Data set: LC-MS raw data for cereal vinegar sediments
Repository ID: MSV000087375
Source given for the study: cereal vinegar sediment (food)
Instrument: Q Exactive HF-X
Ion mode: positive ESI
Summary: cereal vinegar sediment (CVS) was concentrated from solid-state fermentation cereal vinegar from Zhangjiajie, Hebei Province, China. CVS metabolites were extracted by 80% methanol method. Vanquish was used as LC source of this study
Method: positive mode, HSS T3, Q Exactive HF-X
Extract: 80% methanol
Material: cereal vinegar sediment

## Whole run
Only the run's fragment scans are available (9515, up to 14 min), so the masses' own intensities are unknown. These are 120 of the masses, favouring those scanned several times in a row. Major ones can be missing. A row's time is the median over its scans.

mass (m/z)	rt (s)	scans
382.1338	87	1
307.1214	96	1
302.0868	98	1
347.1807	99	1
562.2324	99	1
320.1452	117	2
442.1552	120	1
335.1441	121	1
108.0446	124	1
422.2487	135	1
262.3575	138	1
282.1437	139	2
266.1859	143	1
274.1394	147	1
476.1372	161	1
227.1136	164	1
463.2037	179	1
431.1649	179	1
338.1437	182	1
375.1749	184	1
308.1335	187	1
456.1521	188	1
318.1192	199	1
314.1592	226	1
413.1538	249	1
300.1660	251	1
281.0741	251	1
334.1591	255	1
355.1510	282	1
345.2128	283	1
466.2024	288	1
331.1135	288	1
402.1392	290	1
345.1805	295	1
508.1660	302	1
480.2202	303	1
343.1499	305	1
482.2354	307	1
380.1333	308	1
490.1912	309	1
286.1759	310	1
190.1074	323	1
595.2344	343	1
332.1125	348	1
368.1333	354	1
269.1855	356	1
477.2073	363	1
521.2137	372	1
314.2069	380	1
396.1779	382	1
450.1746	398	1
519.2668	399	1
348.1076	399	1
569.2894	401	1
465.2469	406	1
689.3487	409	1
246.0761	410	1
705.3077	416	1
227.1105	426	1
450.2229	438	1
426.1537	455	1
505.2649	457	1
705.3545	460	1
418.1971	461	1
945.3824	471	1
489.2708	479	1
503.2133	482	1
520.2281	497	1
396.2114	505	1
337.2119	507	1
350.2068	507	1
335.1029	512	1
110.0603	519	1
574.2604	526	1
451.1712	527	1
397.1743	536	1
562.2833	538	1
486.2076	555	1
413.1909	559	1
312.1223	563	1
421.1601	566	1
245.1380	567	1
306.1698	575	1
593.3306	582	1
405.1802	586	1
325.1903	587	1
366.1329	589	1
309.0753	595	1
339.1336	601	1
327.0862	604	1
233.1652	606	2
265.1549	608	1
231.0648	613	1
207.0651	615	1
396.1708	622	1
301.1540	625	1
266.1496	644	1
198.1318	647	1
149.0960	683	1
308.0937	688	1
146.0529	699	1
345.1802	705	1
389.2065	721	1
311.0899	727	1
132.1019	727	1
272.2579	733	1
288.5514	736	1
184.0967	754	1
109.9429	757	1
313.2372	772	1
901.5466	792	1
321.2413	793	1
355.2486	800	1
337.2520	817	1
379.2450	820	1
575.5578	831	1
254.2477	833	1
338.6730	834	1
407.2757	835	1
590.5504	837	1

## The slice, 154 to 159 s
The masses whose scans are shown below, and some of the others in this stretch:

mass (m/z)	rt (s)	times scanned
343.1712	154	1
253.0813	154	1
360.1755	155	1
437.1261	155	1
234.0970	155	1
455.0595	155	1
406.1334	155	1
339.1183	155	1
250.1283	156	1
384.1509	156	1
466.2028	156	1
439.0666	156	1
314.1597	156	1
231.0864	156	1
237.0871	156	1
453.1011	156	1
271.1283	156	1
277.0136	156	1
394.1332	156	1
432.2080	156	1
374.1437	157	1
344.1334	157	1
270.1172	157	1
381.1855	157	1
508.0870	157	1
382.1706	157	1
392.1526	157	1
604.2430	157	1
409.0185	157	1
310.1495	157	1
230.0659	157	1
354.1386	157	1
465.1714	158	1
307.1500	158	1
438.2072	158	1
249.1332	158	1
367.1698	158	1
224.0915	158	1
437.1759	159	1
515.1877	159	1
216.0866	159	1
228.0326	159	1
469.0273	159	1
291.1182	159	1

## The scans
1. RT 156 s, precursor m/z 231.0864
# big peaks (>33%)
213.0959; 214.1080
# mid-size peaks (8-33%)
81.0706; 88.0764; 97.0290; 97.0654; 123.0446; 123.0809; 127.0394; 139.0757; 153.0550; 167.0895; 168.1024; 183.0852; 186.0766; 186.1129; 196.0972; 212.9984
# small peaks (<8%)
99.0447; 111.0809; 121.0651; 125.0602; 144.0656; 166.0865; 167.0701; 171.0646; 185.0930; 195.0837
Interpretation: Tentative composition C10H15O6+. Much of the strong signal is not assigned to this ion.

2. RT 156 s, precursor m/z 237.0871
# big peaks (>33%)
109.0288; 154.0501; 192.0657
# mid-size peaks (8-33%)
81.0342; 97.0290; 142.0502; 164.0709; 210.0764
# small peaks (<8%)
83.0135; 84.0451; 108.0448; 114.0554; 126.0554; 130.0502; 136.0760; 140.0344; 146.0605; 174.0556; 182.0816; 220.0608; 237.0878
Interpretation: Ion formula C11H13N2O4+; adduct and structure open. Estimated probability 1.00.
Peak formulas, by exact mass: m/z 81.0342 C5H5O+ | m/z 84.0451 C4H6NO+ | m/z 97.0290 C5H5O2+ | m/z 109.0288 C6H5O2+ | m/z 114.0554 C5H8NO2+ | m/z 130.0502 C5H8NO3+ | m/z 142.0502 C6H8NO3+ | m/z 154.0501 C7H8NO3+ | m/z 164.0709 C9H10NO2+ | m/z 192.0657 C10H10NO3+ | m/z 210.0764 C10H12NO4+ | m/z 237.0878 C11H13N2O4+ (precursor)

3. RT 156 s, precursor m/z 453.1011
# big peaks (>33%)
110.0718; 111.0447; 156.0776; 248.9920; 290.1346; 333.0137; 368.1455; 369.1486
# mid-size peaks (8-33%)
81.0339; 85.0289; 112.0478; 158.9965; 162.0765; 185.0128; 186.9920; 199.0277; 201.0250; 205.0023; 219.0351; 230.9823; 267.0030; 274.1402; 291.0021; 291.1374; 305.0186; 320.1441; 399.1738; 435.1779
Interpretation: By mass alone: 156.0776 C6H10N3O2+, 111.0447 C6H7O2+, 110.0718 C5H8N3+, 85.0289 C4H5O2+, 81.0339 C5H5O+. Commonly read as 110.0718 (histidine immonium), though other structures fit. Formula: undetermined. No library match.

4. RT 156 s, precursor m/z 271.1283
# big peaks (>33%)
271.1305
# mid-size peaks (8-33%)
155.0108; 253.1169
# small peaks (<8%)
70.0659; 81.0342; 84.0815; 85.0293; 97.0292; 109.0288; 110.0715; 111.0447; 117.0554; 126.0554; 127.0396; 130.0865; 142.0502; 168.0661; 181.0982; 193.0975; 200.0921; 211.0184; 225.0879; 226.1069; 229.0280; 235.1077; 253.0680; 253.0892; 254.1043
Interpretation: Tentative composition C12H19N2O5+. This scan alone may not settle the call. Estimated probability 0.89.
Peak formulas, by exact mass: m/z 70.0659 C4H8N+ | m/z 81.0342 C5H5O+ | m/z 84.0815 C5H10N+ | m/z 85.0293 C4H5O2+ | m/z 97.0292 C5H5O2+ | m/z 109.0288 C6H5O2+ | m/z 111.0447 C6H7O2+ | m/z 117.0554 C5H9O3+ | m/z 126.0554 C6H8NO2+ | m/z 127.0396 C6H7O3+ | m/z 130.0865 C6H12NO2+ | m/z 142.0502 C6H8NO3+ | m/z 168.0661 C8H10NO3+ | m/z 181.0982 C9H13N2O2+ | m/z 193.0975 C10H13N2O2+ | m/z 200.0921 C9H14NO4+ | m/z 225.0879 C10H13N2O4+ | m/z 254.1043 C12H16NO5+ | m/z 271.1305 C12H19N2O5+ (precursor)

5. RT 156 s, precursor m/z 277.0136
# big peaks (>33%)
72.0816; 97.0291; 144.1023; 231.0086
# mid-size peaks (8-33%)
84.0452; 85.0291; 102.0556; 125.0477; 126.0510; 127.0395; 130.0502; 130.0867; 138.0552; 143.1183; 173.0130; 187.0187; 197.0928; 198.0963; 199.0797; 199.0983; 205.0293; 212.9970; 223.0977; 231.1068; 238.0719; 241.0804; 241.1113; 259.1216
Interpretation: Neutral losses: CH2O2 to 231.0086. By mass alone: 138.0552 C7H8NO2+, 130.0502 C5H8NO3+, 127.0395 C6H7O3+, 102.0556 C4H8NO2+, 97.0291 C5H5O2+, 85.0291 C4H5O2+, 84.0452 C4H6NO+, 72.0816 C4H10N+. Formula: undetermined. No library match.

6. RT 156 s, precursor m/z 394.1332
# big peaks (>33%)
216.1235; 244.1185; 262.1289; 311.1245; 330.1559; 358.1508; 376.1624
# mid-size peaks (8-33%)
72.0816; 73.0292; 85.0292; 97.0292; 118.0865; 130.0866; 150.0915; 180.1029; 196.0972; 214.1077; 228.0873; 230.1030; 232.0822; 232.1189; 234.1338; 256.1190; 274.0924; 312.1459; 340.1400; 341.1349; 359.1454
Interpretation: Neutral losses: C6H10O5 to 232.0822. By mass alone: 130.0866 C6H12NO2+, 118.0865 C5H12NO2+, 97.0292 C5H5O2+, 85.0292 C4H5O2+, 73.0292 C3H5O2+, 72.0816 C4H10N+. Formula: undetermined. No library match.

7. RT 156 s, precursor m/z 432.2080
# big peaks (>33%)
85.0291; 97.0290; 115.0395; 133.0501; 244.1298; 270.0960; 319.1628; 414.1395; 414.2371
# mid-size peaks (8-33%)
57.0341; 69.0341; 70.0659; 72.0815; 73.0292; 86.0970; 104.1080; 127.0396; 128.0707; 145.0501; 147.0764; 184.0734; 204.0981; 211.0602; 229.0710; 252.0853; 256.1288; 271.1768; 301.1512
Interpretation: By mass alone: 145.0501 C6H9O4+, 133.0501 C5H9O4+, 127.0396 C6H7O3+, 115.0395 C5H7O3+, 104.1080 C5H14NO+, 97.0290 C5H5O2+, 86.0970 C5H12N+, 85.0291 C4H5O2+, 73.0292 C3H5O2+, 72.0815 C4H10N+, 70.0659 C4H8N+, 69.0341 C4H5O+, 57.0341 C3H5O+. Commonly read as 70.0659 (proline immonium), though other structures fit. Formula: undetermined. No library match.

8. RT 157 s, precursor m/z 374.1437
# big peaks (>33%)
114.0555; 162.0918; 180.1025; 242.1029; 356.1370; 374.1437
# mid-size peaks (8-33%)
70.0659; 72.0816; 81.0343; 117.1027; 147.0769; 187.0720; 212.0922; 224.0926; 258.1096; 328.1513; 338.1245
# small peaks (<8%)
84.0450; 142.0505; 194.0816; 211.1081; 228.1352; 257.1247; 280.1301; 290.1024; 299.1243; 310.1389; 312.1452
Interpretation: Neutral losses: 2 H2O to 338.1245, C5H8O4 to 242.1029, C6H10O5 to 212.0922. By mass alone: 147.0769 C5H11N2O3+, 142.0505 C6H8NO3+, 117.1027 C5H13N2O+, 114.0555 C5H8NO2+, 84.0450 C4H6NO+, 81.0343 C5H5O+, 72.0816 C4H10N+, 70.0659 C4H8N+. Commonly read as 70.0659 (proline immonium), though other structures fit. Candidate ion formulas, none certain: C13H26N3NaO6P+, score 0.14. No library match.

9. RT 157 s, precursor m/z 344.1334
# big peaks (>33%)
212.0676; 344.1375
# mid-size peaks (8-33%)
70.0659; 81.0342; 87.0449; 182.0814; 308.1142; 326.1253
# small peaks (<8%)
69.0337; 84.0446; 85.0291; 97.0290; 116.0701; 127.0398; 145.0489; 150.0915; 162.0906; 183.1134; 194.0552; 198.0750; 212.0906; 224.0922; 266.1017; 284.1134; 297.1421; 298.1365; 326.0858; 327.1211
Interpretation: Neutral losses: H2O to 326.1253, 2 H2O to 308.1142, C6H10O5 to 182.0814. By mass alone: 127.0398 C6H7O3+, 97.0290 C5H5O2+, 87.0449 C4H7O2+, 85.0291 C4H5O2+, 84.0446 C4H6NO+, 81.0342 C5H5O+, 70.0659 C4H8N+, 69.0337 C4H5O+. Commonly read as 70.0659 (proline immonium), though other structures fit. Formula: undetermined. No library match.

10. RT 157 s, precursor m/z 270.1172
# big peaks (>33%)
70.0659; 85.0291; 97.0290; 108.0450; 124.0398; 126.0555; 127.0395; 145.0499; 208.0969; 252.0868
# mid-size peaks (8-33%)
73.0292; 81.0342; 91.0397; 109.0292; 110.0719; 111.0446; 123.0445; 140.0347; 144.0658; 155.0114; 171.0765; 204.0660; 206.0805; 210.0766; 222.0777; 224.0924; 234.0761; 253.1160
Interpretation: By mass alone: 171.0765 C7H11N2O3+, 144.0658 C6H10NO3+, 140.0347 C6H6NO3+, 127.0395 C6H7O3+, 126.0555 C6H8NO2+, 124.0398 C6H6NO2+, 123.0445 C7H7O2+, 111.0446 C6H7O2+, 110.0719 C5H8N3+, 109.0292 C6H5O2+, 108.0450 C6H6NO+, 97.0290 C5H5O2+, 91.0397 C3H7O3+, 85.0291 C4H5O2+, 81.0342 C5H5O+, 73.0292 C3H5O2+, 70.0659 C4H8N+. Commonly read as 70.0659 (proline immonium), though other structures fit. Formula: undetermined. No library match.

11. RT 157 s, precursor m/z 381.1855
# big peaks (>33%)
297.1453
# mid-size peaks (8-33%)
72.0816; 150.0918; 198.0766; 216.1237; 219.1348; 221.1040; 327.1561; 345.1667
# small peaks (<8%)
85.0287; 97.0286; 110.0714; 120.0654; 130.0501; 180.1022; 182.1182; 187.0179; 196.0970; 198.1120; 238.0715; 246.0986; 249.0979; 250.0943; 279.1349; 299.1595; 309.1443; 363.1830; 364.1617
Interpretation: Ion C15H29N2O9+, likely [M+H]+ of C15H28N2O9; structure open. Estimated probability 0.93. Likely class: Carboxylic acids and derivatives.
Peak formulas, by exact mass: m/z 72.0816 C4H10N+ | m/z 130.0501 C5H8NO3+ | m/z 150.0918 C9H12NO+ | m/z 180.1022 C10H14NO2+ | m/z 182.1182 C10H16NO2+ | m/z 196.0970 C10H14NO3+ | m/z 198.0766 C9H12NO4+ | m/z 216.1237 C10H18NO4+ | m/z 219.1348 C9H19N2O4+ | m/z 249.0979 C10H17O7+ | m/z 279.1349 C14H19N2O4+ | m/z 297.1453 C14H21N2O5+ | m/z 327.1561 C15H23N2O6+ | m/z 345.1667 C15H25N2O7+ | m/z 364.1617 C15H26NO9+

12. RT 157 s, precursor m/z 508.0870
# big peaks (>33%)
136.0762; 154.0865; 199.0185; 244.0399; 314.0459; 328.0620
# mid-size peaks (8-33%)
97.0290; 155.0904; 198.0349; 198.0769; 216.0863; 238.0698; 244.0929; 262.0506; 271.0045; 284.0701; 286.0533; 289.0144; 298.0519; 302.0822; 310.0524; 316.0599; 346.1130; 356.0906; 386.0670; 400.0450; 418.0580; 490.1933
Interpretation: Candidate ion formulas, none certain: C25H18NO11+, score 0.77. Assuming C25H18NO11+: assigned product ions: 418.0580 C22H12NO8+, 386.0670 C22H12NO6+, 302.0822 C19H12NO3+, 97.0290 C5H5O2+. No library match.

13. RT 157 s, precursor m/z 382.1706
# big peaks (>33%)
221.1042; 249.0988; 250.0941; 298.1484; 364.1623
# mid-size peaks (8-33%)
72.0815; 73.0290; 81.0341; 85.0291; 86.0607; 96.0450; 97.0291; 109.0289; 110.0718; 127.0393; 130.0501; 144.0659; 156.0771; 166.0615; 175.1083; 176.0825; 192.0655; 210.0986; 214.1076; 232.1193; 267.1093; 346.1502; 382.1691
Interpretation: Neutral losses: H2O to 364.1623, 2 H2O to 346.1502. By mass alone: 156.0771 C6H10N3O2+, 144.0659 C6H10NO3+, 130.0501 C5H8NO3+, 127.0393 C6H7O3+, 110.0718 C5H8N3+, 109.0289 C6H5O2+, 97.0291 C5H5O2+, 96.0450 C5H6NO+, 86.0607 C4H8NO+, 85.0291 C4H5O2+, 81.0341 C5H5O+, 73.0290 C3H5O2+, 72.0815 C4H10N+. Commonly read as 110.0718 (histidine immonium), though other structures fit. Candidate ion formulas, none certain: C16H24N5O6+, score 0.12. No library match.

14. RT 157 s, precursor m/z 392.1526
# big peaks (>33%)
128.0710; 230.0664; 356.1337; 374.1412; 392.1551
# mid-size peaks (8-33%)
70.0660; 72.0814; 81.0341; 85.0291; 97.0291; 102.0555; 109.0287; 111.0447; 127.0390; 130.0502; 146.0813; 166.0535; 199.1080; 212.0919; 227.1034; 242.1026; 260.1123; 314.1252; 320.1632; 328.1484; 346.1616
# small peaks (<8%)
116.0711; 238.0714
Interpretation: Neutral losses: 2 H2O to 356.1337, C5H8O4 to 260.1123. By mass alone: 146.0813 C6H12NO3+, 130.0502 C5H8NO3+, 128.0710 C6H10NO2+, 116.0711 C5H10NO2+, 111.0447 C6H7O2+, 109.0287 C6H5O2+, 102.0555 C4H8NO2+, 97.0291 C5H5O2+, 85.0291 C4H5O2+, 81.0341 C5H5O+, 72.0814 C4H10N+, 70.0660 C4H8N+. Formula: undetermined. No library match.

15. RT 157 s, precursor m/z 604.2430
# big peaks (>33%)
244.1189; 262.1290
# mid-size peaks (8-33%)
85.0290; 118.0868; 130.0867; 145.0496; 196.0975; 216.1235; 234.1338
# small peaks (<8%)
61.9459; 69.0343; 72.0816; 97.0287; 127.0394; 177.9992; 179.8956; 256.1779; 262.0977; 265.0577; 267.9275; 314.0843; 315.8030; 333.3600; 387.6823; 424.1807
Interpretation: Ion C23H42NO17+, likely [M+H]+ of C23H41NO17; structure open. Estimated probability 0.95.
Peak formulas, by exact mass: m/z 72.0816 C4H10N+ | m/z 85.0290 C4H5O2+ | m/z 97.0287 C5H5O2+ | m/z 118.0868 C5H12NO2+ | m/z 127.0394 C6H7O3+ | m/z 130.0867 C6H12NO2+ | m/z 145.0496 C6H9O4+ | m/z 196.0975 C10H14NO3+ | m/z 216.1235 C10H18NO4+ | m/z 234.1338 C10H20NO5+ | m/z 244.1189 C11H18NO5+ | m/z 262.1290 C11H20NO6+

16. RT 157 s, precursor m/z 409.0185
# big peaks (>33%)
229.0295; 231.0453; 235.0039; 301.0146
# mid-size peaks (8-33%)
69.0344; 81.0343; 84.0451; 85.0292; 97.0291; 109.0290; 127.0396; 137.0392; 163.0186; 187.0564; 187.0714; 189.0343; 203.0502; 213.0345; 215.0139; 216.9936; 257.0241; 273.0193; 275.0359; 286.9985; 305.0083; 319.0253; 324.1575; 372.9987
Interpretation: Neutral losses: 2 H2O to 372.9987. By mass alone: 127.0396 C6H7O3+, 109.0290 C6H5O2+, 97.0291 C5H5O2+, 85.0292 C4H5O2+, 84.0451 C4H6NO+, 81.0343 C5H5O+, 69.0344 C4H5O+. Commonly read as 84.0451 (glutamate or glutamine fragment), though other structures fit. Formula: undetermined. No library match.

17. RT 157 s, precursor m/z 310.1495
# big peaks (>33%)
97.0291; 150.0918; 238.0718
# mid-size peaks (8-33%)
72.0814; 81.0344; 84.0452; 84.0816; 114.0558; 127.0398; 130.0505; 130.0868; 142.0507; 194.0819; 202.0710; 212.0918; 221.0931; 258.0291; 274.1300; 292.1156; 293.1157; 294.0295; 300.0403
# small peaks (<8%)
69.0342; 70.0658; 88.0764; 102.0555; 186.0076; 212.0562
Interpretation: Tentative composition C12H24NO8+. Estimated probability 0.56.
Peak formulas, by exact mass: m/z 69.0342 C4H5O+ | m/z 70.0658 C4H8N+ | m/z 72.0814 C4H10N+ | m/z 81.0344 C5H5O+ | m/z 84.0452 C4H6NO+ | m/z 84.0816 C5H10N+ | m/z 88.0764 C4H10NO+ | m/z 97.0291 C5H5O2+ | m/z 102.0555 C4H8NO2+ | m/z 114.0558 C5H8NO2+ | m/z 127.0398 C6H7O3+ | m/z 130.0505 C5H8NO3+ | m/z 130.0868 C6H12NO2+ | m/z 142.0507 C6H8NO3+ | m/z 150.0918 C9H12NO+ | m/z 194.0819 C10H12NO3+ | m/z 212.0562 C9H10NO5+ | m/z 212.0918 C10H14NO4+ | m/z 274.1300 C12H20NO6+

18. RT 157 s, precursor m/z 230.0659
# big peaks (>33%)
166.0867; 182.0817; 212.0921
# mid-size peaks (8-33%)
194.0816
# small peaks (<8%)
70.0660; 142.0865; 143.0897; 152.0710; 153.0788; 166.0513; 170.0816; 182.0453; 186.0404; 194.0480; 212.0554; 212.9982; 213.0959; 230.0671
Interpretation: Ion formula C9H12NO6+; adduct and structure open. This scan alone may not settle the call.

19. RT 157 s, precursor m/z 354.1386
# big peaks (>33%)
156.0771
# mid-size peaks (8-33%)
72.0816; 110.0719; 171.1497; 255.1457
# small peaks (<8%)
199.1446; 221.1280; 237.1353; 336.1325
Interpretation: Tentative composition C13H24NO10+. This ion alone may not settle the call.

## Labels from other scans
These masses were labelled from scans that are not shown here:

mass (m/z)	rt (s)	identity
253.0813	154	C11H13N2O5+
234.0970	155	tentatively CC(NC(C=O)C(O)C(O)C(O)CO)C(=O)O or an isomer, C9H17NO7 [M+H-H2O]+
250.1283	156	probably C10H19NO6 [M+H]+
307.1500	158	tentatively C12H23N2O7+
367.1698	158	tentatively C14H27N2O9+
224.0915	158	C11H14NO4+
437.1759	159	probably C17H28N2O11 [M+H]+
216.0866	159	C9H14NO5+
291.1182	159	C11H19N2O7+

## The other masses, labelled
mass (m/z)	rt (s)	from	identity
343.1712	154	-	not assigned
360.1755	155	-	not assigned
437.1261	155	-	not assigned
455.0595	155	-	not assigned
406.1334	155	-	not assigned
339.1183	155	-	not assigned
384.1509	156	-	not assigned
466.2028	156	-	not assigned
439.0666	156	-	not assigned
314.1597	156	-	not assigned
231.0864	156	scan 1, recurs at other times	tentatively C10H15O6+ (the spectrum may be mixed) (perhaps background, or a peak's tail)
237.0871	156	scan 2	C11H13N2O4+
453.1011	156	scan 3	not assigned
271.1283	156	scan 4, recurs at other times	tentatively C12H19N2O5+ (perhaps background, or a peak's tail)
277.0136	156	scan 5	not assigned
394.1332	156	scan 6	not assigned
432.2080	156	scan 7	not assigned
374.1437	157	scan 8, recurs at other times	not assigned (perhaps background, or a peak's tail)
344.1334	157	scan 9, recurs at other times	not assigned (perhaps background, or a peak's tail)
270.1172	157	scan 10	not assigned
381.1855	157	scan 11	probably C15H28N2O9 [M+H]+
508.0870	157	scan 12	not assigned
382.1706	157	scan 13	not assigned
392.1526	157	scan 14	not assigned
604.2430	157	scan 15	probably C23H41NO17 [M+H]+
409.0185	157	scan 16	not assigned
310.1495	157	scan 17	tentatively C12H24NO8+
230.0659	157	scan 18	probably C9H12NO6+
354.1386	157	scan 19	tentatively C13H24NO10+
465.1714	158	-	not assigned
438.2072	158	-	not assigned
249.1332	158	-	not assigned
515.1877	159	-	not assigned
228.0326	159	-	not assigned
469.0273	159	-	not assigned